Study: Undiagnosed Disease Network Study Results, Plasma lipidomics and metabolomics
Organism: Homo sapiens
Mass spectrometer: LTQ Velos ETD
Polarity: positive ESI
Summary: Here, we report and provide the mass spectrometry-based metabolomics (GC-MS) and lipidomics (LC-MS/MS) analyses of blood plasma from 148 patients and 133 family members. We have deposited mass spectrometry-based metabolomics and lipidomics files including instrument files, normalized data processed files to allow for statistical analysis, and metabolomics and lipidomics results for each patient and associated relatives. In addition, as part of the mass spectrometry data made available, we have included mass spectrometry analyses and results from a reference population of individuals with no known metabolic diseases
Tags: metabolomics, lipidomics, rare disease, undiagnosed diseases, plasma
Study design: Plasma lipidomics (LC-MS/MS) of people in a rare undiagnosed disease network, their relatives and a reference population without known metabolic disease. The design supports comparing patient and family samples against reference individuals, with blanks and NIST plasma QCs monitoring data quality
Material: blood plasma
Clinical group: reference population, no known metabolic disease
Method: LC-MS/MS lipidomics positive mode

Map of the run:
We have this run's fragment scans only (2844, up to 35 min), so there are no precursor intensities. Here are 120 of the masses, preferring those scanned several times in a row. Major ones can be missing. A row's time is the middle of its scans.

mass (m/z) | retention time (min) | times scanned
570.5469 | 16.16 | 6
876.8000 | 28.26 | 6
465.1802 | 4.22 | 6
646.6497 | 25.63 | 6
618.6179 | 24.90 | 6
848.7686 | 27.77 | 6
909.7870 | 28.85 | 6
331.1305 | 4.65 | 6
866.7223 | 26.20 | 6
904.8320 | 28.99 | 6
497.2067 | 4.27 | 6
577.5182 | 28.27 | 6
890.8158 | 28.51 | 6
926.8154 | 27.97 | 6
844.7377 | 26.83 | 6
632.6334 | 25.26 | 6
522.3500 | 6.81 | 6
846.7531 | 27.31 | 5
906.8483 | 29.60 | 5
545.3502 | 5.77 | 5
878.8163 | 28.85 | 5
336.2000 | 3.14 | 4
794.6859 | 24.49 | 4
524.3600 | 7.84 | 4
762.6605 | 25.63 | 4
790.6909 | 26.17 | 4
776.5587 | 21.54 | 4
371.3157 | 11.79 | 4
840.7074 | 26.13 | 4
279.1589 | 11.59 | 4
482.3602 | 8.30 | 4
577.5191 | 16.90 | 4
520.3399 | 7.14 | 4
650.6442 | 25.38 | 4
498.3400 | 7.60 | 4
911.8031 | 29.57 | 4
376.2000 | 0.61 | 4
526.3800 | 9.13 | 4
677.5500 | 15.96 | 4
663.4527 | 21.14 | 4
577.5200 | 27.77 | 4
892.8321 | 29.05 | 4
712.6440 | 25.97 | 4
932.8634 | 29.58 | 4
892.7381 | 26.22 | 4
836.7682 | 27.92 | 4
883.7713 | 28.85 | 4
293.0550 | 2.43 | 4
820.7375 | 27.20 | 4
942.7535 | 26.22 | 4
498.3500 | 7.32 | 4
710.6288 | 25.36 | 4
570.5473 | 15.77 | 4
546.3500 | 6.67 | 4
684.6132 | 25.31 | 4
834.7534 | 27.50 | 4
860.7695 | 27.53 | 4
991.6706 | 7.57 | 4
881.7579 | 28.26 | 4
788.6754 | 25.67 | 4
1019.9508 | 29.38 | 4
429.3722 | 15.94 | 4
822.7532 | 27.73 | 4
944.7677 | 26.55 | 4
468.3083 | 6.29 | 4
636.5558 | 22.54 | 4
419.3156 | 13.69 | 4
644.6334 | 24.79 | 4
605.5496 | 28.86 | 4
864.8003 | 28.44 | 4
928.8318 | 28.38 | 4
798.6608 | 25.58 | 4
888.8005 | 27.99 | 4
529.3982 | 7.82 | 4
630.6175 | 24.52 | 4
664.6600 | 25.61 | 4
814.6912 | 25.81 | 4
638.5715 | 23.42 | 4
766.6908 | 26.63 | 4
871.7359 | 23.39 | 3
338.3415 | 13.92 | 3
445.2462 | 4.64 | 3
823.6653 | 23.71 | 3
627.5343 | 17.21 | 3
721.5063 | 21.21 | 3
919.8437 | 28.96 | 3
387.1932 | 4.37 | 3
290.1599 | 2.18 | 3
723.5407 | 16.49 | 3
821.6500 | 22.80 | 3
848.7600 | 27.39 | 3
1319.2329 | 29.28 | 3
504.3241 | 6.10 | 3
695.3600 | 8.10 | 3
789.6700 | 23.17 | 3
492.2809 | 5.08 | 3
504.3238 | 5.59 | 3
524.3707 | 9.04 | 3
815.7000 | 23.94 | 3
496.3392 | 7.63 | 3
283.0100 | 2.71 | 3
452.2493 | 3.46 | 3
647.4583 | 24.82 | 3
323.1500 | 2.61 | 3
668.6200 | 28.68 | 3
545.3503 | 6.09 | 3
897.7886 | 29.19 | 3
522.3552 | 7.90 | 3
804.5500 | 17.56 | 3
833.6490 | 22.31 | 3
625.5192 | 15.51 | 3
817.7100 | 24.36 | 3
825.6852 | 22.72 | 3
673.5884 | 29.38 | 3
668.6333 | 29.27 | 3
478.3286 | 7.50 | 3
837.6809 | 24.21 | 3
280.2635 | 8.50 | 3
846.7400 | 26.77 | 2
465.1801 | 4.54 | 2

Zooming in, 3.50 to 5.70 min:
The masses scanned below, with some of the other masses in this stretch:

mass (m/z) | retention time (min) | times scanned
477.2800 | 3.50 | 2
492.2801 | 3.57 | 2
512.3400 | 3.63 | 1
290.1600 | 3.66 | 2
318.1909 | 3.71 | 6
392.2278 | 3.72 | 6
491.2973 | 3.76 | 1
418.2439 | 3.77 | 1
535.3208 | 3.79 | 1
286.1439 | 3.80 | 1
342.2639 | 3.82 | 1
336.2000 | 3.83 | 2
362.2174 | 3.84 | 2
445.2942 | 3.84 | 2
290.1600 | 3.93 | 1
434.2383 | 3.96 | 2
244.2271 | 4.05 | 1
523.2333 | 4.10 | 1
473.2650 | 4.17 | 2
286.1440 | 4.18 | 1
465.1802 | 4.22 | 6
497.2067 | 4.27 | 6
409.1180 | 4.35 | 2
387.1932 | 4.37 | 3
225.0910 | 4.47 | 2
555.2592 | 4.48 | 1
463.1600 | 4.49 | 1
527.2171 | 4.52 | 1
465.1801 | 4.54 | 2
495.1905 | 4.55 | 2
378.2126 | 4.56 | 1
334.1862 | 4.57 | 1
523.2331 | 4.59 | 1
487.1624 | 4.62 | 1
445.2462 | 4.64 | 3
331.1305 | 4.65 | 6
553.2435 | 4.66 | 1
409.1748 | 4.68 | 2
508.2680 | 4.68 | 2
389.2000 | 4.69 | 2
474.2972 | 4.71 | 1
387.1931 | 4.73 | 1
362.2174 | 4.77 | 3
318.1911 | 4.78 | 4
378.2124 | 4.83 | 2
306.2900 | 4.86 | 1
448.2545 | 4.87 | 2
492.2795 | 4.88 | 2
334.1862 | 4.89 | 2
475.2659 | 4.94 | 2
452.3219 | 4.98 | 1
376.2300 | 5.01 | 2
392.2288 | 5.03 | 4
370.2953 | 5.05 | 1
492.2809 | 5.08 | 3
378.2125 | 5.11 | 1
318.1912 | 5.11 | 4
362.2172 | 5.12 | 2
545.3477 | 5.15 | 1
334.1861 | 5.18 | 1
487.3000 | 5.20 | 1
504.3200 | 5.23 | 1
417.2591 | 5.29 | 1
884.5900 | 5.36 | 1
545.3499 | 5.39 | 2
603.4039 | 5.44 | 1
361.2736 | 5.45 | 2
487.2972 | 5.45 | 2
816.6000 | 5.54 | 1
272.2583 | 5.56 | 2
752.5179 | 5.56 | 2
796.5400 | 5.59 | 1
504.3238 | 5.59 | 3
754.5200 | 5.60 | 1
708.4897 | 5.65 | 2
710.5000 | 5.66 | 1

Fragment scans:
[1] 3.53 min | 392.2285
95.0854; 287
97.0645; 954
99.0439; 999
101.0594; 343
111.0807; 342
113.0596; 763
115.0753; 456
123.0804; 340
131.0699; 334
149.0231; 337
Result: Tentative composition C18H34NO8+. Confidence 0.64.
Fragment ions:
  95.0854 C7H11+
  97.0645 C6H9O+
  99.0439 C5H7O2+
  101.0594 C5H9O2+
  111.0807 C7H11O+
  113.0596 C6H9O2+
  115.0753 C6H11O2+
  123.0804 C8H11O+
  131.0699 C6H11O3+
  149.0231 C8H5O3+

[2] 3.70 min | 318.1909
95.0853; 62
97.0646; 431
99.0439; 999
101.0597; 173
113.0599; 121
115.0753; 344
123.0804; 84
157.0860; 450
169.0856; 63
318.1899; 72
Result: Ion C15H28NO6+, likely [M+NH4]+ of C15H24O6; structure open. Confidence 0.88.
Chance of each structure for C15H24O6 [M+NH4]+:
  11% CC=COC1C(C2COC(C)(C)O2)OC2OC(C)(C)OC21
  89% not listed
Fragment ions:
  95.0853 C7H11+
  97.0646 C6H9O+
  99.0439 C5H7O2+
  101.0597 C5H9O2+
  113.0599 C6H9O2+
  115.0753 C6H11O2+
  123.0804 C8H11O+
  157.0860 C8H13O3+
  169.0856 C9H13O3+
  318.1899 precursor

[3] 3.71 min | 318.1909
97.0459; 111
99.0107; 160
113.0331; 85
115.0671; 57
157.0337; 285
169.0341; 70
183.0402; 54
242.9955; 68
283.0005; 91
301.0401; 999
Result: Tentative composition C15H28NO6+. A better scan would help confirm this. Much of the strong signal is not assigned to this ion.

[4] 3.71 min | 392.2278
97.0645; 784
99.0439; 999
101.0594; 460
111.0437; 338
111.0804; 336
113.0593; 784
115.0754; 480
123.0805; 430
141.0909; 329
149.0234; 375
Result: Tentative composition C18H34NO8+. Confidence 0.64.
Fragment ions:
  97.0645 C6H9O+
  99.0439 C5H7O2+
  101.0594 C5H9O2+
  111.0437 C6H7O2+
  111.0804 C7H11O+
  113.0593 C6H9O2+
  115.0754 C6H11O2+
  123.0805 C8H11O+
  141.0909 C8H13O2+
  149.0234 C8H5O3+

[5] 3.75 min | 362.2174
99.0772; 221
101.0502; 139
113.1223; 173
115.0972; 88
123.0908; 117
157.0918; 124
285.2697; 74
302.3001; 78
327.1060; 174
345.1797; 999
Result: The ion is C17H32NO7+. A better scan would help confirm this.

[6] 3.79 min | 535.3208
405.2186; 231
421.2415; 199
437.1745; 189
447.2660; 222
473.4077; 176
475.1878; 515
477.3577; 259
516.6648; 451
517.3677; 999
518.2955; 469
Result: Tentative composition C28H48NaO8+. This ion alone may not settle the call. Much of the strong signal is not assigned to this ion.

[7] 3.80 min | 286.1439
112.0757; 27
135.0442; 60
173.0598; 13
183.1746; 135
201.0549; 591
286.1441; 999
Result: The ion is C17H20NO3+. Confidence 1.00. Likely class: Benzodioxoles.
Fragment ions:
  112.0757 C6H10NO+
  135.0442 C8H7O2+
  201.0549 C12H9O3+ loss of C5H11N
  286.1441 precursor

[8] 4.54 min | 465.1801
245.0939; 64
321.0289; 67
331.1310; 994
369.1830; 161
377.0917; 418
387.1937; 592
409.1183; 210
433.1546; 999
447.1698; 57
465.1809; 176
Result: Neutral losses: CH4O to 433.1546, C4H8 to 409.1183. Formula candidates: C20H35O8P2+ 0.58. Top candidate: [M+H]+ of C20H34O8P2. Under C20H35O8P2+: assigned product ions: 447.1698 C20H33O7P2+, 433.1546 C19H31O7P2+, 409.1183 C16H27O8P2+, 377.0917 C15H23O7P2+, 369.1830 C19H30O5P+, 321.0289 C11H15O7P2+, 245.0939 C11H18O4P+. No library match.

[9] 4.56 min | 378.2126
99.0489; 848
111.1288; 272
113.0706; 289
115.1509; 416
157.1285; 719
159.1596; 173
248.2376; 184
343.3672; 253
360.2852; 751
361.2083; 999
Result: Tentative composition C17H32NO8+. A better scan would help confirm this. Much of the strong signal is not assigned to this ion.

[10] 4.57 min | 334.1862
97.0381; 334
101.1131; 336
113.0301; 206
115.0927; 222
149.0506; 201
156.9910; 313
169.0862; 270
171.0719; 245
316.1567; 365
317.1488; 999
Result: The ion is C15H28NO7+. A better scan would help confirm this. Much of the strong signal is not assigned to this ion.

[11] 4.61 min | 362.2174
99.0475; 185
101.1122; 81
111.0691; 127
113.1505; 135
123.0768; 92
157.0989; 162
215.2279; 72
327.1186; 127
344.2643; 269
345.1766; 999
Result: The ion is C17H32NO7+. A better scan would help confirm this.

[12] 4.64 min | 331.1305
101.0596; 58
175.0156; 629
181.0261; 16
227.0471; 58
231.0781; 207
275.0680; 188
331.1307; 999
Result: Tentative composition C15H24O6P+. Confidence 0.50.
Chance of each structure for C15H23O6P [M+H]+:
  15% CCCCOP(=O)(OCC1(CO)COC1)Oc1ccccc1 (in silico)
  85% not listed
Fragment ions:
  101.0596 C5H9O2+
  175.0156 C6H8O4P+
  227.0471 C10H12O4P+
  231.0781 C10H16O4P+
  275.0680 C11H16O6P+ loss of C4H8
  331.1307 precursor

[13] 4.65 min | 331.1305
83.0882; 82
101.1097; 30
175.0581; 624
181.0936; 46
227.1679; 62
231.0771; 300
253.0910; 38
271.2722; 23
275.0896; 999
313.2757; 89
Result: Tentative composition C18H15N6O+. Possibly formed in the source. Much of the strong signal is not assigned to this ion.

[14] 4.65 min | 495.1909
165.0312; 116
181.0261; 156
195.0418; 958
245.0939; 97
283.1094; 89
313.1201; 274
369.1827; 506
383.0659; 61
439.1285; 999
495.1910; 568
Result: Neutral losses: C4H8 to 439.1285. Formula candidates: C21H37O9P2+ 0.76. Top candidate: [M+H]+ of C21H36O9P2. Under C21H37O9P2+: fragment formulas: 439.1285 C17H29O9P2+, 383.0659 C13H21O9P2+, 369.1827 C19H30O5P+, 313.1201 C15H22O5P+, 283.1094 C14H20O4P+, 245.0939 C11H18O4P+, 195.0418 C6H12O5P+, 181.0261 C5H10O5P+, 165.0312 C5H10O4P+. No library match.

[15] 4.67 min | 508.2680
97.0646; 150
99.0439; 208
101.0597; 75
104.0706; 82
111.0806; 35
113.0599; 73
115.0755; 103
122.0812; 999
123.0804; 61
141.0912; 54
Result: Formula candidates: C30H38NO6+ 0.54. Under C30H38NO6+: fragment formulas: 141.0912 C8H13O2+, 123.0804 C8H11O+, 122.0812 C4H12NO3+, 115.0755 C6H11O2+, 113.0599 C6H9O2+, 104.0706 C4H10NO2+, 101.0597 C5H9O2+, 99.0439 C5H7O2+, 97.0646 C6H9O+. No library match.

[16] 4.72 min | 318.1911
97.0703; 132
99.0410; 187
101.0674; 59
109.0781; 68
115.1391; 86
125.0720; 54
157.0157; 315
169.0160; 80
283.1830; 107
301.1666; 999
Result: The ion is C15H28NO6+. A better scan would help confirm this.

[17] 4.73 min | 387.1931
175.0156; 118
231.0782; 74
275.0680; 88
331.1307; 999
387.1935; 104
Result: Neutral losses: C4H8 to 331.1307. Formula candidates: C19H32O6P+ 0.47. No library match.

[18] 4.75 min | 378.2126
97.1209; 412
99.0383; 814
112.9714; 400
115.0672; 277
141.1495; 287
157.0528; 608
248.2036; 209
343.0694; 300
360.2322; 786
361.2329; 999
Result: Tentative composition C17H32NO8+. A better scan would help confirm this. Much of the strong signal is not assigned to this ion.

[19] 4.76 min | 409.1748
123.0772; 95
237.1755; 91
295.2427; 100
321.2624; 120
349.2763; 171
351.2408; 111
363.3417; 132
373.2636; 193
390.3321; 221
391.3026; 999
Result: Tentative composition C23H25N2O5+. A better scan would help confirm this. Much of the strong signal is not assigned to this ion.

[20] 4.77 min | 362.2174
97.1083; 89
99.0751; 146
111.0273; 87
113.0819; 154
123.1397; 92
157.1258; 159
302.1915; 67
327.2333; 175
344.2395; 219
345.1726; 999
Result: The ion is C17H32NO7+. A better scan would help confirm this. Much of the strong signal is not assigned to this ion.

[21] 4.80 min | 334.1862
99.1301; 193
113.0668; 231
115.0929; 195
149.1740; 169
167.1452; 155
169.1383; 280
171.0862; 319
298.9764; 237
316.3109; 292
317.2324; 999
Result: The ion is C15H28NO7+. A better scan would help confirm this. Much of the strong signal is not assigned to this ion.

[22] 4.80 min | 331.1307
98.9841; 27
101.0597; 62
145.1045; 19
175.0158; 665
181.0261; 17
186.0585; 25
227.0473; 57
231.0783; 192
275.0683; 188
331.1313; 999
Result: Tentative composition C15H24O6P+. Confidence 0.50.
Chance of each structure for C15H23O6P [M+H]+:
  15% CCCCOP(=O)(OCC1(CO)COC1)Oc1ccccc1 (in silico)
  85% not listed
Fragment ions:
  98.9841 H4O4P+
  101.0597 C5H9O2+
  175.0158 C6H8O4P+
  227.0473 C10H12O4P+
  231.0783 C10H16O4P+
  275.0683 C11H16O6P+ loss of C4H8
  331.1313 precursor

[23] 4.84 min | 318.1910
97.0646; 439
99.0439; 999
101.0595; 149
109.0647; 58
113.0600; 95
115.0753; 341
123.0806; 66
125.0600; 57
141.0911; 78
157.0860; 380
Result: Ion C15H28NO6+, likely [M+NH4]+ of C15H24O6; structure open. Confidence 0.87.
Chance of each structure for C15H24O6 [M+NH4]+:
  11% CC=COC1C(C2COC(C)(C)O2)OC2OC(C)(C)OC21
  89% not listed
Fragment ions:
  97.0646 C6H9O+
  99.0439 C5H7O2+
  101.0595 C5H9O2+
  109.0647 C7H9O+
  113.0600 C6H9O2+
  115.0753 C6H11O2+
  123.0806 C8H11O+
  125.0600 C7H9O2+
  141.0911 C8H13O2+
  157.0860 C8H13O3+

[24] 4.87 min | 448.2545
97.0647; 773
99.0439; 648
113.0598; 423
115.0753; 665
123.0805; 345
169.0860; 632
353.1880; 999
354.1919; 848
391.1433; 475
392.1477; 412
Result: Fragments with one fitting formula: 123.0805 C8H11O+, 115.0753 C6H11O2+, 113.0598 C6H9O2+, 97.0647 C6H9O+. No confident formula. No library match.

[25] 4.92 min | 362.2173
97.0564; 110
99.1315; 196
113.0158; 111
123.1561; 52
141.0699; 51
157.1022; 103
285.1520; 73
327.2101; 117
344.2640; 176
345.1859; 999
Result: The ion is C17H32NO7+. A better scan would help confirm this.

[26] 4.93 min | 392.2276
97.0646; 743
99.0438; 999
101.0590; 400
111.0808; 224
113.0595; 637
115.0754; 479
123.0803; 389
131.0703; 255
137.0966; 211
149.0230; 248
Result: Tentative composition C18H34NO8+. Confidence 0.64.
Fragment ions:
  97.0646 C6H9O+
  99.0438 C5H7O2+
  101.0590 C5H9O2+
  111.0808 C7H11O+
  113.0595 C6H9O2+
  115.0754 C6H11O2+
  123.0803 C8H11O+
  131.0703 C6H11O3+
  137.0966 C9H13O+
  149.0230 C8H5O3+

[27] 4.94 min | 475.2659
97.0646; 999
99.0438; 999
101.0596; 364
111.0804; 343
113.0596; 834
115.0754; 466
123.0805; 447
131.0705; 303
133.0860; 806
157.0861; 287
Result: Tentative composition C25H40NaO7+. A better scan would help confirm this. Confidence 0.78.
Fragment ions:
  97.0646 C6H9O+
  99.0438 C5H7O2+
  101.0596 C5H9O2+
  111.0804 C7H11O+
  113.0596 C6H9O2+
  115.0754 C6H11O2+
  123.0805 C8H11O+
  131.0705 C6H11O3+
  157.0861 C8H13O3+

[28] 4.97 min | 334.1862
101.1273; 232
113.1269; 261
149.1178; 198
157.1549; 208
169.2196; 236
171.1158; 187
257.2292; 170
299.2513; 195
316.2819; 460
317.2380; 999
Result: The ion is C15H28NO7+. A better scan would help confirm this. Much of the strong signal is not assigned to this ion.

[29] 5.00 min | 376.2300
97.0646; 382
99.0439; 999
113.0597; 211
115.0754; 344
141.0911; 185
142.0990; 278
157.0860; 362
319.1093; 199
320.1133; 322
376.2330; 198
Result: Formula candidates: C16H35NNaO7+ 0.73. Top candidate: [M+Na]+ of C16H35NO7. Under C16H35NNaO7+: assigned ions: 157.0860 C8H13O3+, 141.0911 C8H13O2+, 115.0754 C6H11O2+, 113.0597 C6H9O2+, 99.0439 C5H7O2+, 97.0646 C6H9O+. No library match.

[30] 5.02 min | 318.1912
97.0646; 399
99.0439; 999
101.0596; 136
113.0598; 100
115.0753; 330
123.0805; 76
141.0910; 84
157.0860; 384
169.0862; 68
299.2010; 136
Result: Ion C15H28NO6+, likely [M+NH4]+ of C15H24O6; structure open. Confidence 0.86.
Chance of each structure for C15H24O6 [M+NH4]+:
  11% CC=COC1C(C2COC(C)(C)O2)OC2OC(C)(C)OC21
  89% not listed
Fragment ions:
  97.0646 C6H9O+
  99.0439 C5H7O2+
  101.0596 C5H9O2+
  113.0598 C6H9O2+
  115.0753 C6H11O2+
  123.0805 C8H11O+
  141.0910 C8H13O2+
  157.0860 C8H13O3+
  169.0862 C9H13O3+

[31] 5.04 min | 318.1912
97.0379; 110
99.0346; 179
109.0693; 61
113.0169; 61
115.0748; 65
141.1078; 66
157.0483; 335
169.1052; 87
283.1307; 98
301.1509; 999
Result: The ion is C15H28NO6+. A better scan would help confirm this.

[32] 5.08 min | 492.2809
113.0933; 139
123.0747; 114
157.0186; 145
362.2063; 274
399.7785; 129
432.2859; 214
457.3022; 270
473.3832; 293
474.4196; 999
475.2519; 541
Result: The ion is C23H42NO10+. A better scan would help confirm this. Much of the strong signal is not assigned to this ion.

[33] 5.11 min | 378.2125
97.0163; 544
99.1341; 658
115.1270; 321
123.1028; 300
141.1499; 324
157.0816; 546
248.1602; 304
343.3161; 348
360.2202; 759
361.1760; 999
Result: Tentative composition C17H32NO8+. A better scan would help confirm this. Much of the strong signal is not assigned to this ion.

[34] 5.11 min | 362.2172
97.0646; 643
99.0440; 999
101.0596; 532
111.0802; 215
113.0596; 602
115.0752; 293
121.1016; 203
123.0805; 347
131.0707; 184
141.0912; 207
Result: Ion C17H32NO7+, likely [M+NH4]+ of C17H28O7; structure open. Confidence 0.78.
Fragment ions:
  97.0646 C6H9O+
  99.0440 C5H7O2+
  101.0596 C5H9O2+
  111.0802 C7H11O+
  113.0596 C6H9O2+
  115.0752 C6H11O2+
  121.1016 C9H13+
  123.0805 C8H11O+
  131.0707 C6H11O3+
  141.0912 C8H13O2+

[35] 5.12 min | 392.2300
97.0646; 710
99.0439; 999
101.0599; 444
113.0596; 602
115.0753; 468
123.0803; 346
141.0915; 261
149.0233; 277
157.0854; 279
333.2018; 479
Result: Tentative composition C18H34NO8+. Confidence 0.64.
Fragment ions:
  97.0646 C6H9O+
  99.0439 C5H7O2+
  101.0599 C5H9O2+
  113.0596 C6H9O2+
  115.0753 C6H11O2+
  123.0803 C8H11O+
  141.0915 C8H13O2+
  149.0233 C8H5O3+
  157.0854 C8H13O3+

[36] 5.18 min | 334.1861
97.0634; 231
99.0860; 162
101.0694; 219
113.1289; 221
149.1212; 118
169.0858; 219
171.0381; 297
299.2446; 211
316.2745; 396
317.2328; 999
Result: The ion is C15H28NO7+. A better scan would help confirm this. Much of the strong signal is not assigned to this ion.

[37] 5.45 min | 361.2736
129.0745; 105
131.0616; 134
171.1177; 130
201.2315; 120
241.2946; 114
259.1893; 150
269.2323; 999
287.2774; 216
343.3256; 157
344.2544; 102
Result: Tentative composition C23H37O3+. Much of the strong signal is not assigned to this ion.

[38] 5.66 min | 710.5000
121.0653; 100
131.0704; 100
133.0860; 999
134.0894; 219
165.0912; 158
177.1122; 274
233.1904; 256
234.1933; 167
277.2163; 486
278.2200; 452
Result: Fragments with one fitting formula: 133.0860 C6H13O3+, 131.0704 C6H11O3+, 121.0653 C8H9O+. Often a marker: 133.0860 (polyethylene glycol unit); isomers are possible. No confident formula. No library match.

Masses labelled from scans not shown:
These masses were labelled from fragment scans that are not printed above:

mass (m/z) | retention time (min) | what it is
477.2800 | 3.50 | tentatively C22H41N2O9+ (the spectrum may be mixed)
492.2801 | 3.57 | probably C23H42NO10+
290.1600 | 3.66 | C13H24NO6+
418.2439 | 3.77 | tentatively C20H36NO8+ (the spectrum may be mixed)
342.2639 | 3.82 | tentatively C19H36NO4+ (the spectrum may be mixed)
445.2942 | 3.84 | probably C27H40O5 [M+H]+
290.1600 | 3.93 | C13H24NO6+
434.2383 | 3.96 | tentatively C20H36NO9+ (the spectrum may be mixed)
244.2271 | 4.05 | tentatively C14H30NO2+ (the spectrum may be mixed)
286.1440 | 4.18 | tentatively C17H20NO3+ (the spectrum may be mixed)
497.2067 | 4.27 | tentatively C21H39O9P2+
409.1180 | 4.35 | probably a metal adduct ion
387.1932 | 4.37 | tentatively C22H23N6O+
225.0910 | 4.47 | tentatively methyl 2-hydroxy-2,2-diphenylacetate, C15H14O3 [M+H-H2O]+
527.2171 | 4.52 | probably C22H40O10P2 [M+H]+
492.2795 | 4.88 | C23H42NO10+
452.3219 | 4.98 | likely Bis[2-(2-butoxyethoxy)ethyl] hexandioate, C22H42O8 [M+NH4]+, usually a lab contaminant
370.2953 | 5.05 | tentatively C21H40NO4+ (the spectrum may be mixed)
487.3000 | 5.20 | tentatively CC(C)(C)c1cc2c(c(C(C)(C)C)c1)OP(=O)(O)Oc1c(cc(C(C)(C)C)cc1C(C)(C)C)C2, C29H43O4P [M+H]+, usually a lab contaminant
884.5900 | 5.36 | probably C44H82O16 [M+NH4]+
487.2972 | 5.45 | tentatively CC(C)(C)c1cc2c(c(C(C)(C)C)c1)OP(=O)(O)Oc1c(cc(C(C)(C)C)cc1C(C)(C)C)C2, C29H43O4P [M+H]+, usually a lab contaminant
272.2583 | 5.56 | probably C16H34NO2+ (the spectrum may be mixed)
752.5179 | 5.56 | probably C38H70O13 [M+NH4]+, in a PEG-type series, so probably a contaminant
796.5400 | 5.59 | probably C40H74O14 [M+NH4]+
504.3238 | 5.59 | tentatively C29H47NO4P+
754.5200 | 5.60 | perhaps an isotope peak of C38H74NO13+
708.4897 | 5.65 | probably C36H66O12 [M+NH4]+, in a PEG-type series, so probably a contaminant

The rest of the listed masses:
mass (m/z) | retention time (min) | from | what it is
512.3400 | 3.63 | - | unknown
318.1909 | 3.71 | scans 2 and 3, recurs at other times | probably C15H24O6 [M+NH4]+ (perhaps background, or a peak's tail)
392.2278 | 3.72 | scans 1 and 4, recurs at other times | tentatively C18H34NO8+ (perhaps background, or a peak's tail)
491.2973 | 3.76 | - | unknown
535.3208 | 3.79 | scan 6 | tentatively C28H48NaO8+ (the spectrum may be mixed)
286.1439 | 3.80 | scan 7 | C17H20NO3+
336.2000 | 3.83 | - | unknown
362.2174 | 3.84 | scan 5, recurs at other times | probably C17H32NO7+ (perhaps background, or a peak's tail)
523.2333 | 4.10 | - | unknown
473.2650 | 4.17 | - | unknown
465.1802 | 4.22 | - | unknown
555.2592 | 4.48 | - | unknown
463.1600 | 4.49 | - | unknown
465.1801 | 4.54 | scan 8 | unknown
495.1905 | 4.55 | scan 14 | unknown
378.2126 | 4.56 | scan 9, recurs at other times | tentatively C17H32NO8+ (the spectrum may be mixed) (perhaps background, or a peak's tail)
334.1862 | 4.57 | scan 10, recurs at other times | probably C15H28NO7+ (the spectrum may be mixed) (perhaps background, or a peak's tail)
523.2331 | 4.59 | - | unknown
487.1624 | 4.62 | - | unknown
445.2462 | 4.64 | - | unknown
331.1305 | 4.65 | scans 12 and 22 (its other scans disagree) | tentatively C15H24O6P+
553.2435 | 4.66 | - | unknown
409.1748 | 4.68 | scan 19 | tentatively C23H25N2O5+ (the spectrum may be mixed)
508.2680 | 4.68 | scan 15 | unknown
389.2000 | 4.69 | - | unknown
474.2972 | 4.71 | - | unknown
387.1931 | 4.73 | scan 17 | unknown
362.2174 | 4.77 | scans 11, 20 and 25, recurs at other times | probably C17H32NO7+ (perhaps background, or a peak's tail)
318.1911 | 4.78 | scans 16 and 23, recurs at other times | probably C15H24O6 [M+NH4]+ (perhaps background, or a peak's tail)
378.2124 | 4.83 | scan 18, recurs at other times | tentatively C17H32NO8+ (the spectrum may be mixed) (perhaps background, or a peak's tail)
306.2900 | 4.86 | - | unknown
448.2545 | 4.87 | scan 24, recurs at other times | unknown (perhaps background, or a peak's tail)
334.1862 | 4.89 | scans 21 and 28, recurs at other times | probably C15H28NO7+ (the spectrum may be mixed) (perhaps background, or a peak's tail)
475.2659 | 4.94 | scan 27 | tentatively C25H40NaO7+
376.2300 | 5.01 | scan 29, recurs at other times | unknown (perhaps background, or a peak's tail)
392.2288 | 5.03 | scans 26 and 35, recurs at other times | tentatively C18H34NO8+ (perhaps background, or a peak's tail)
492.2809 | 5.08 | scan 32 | probably C23H42NO10+ (the spectrum may be mixed)
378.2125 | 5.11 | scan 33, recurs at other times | tentatively C17H32NO8+ (the spectrum may be mixed) (perhaps background, or a peak's tail)
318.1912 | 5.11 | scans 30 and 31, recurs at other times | probably C15H24O6 [M+NH4]+ (perhaps background, or a peak's tail)
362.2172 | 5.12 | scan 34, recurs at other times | probably C17H28O7 [M+NH4]+ (perhaps background, or a peak's tail)
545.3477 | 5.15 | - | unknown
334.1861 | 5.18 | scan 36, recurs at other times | probably C15H28NO7+ (the spectrum may be mixed) (perhaps background, or a peak's tail)
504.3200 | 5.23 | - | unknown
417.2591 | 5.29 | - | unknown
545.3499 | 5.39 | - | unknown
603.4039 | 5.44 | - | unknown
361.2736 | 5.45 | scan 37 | tentatively C23H37O3+ (the spectrum may be mixed)
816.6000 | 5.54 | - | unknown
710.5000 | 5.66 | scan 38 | unknown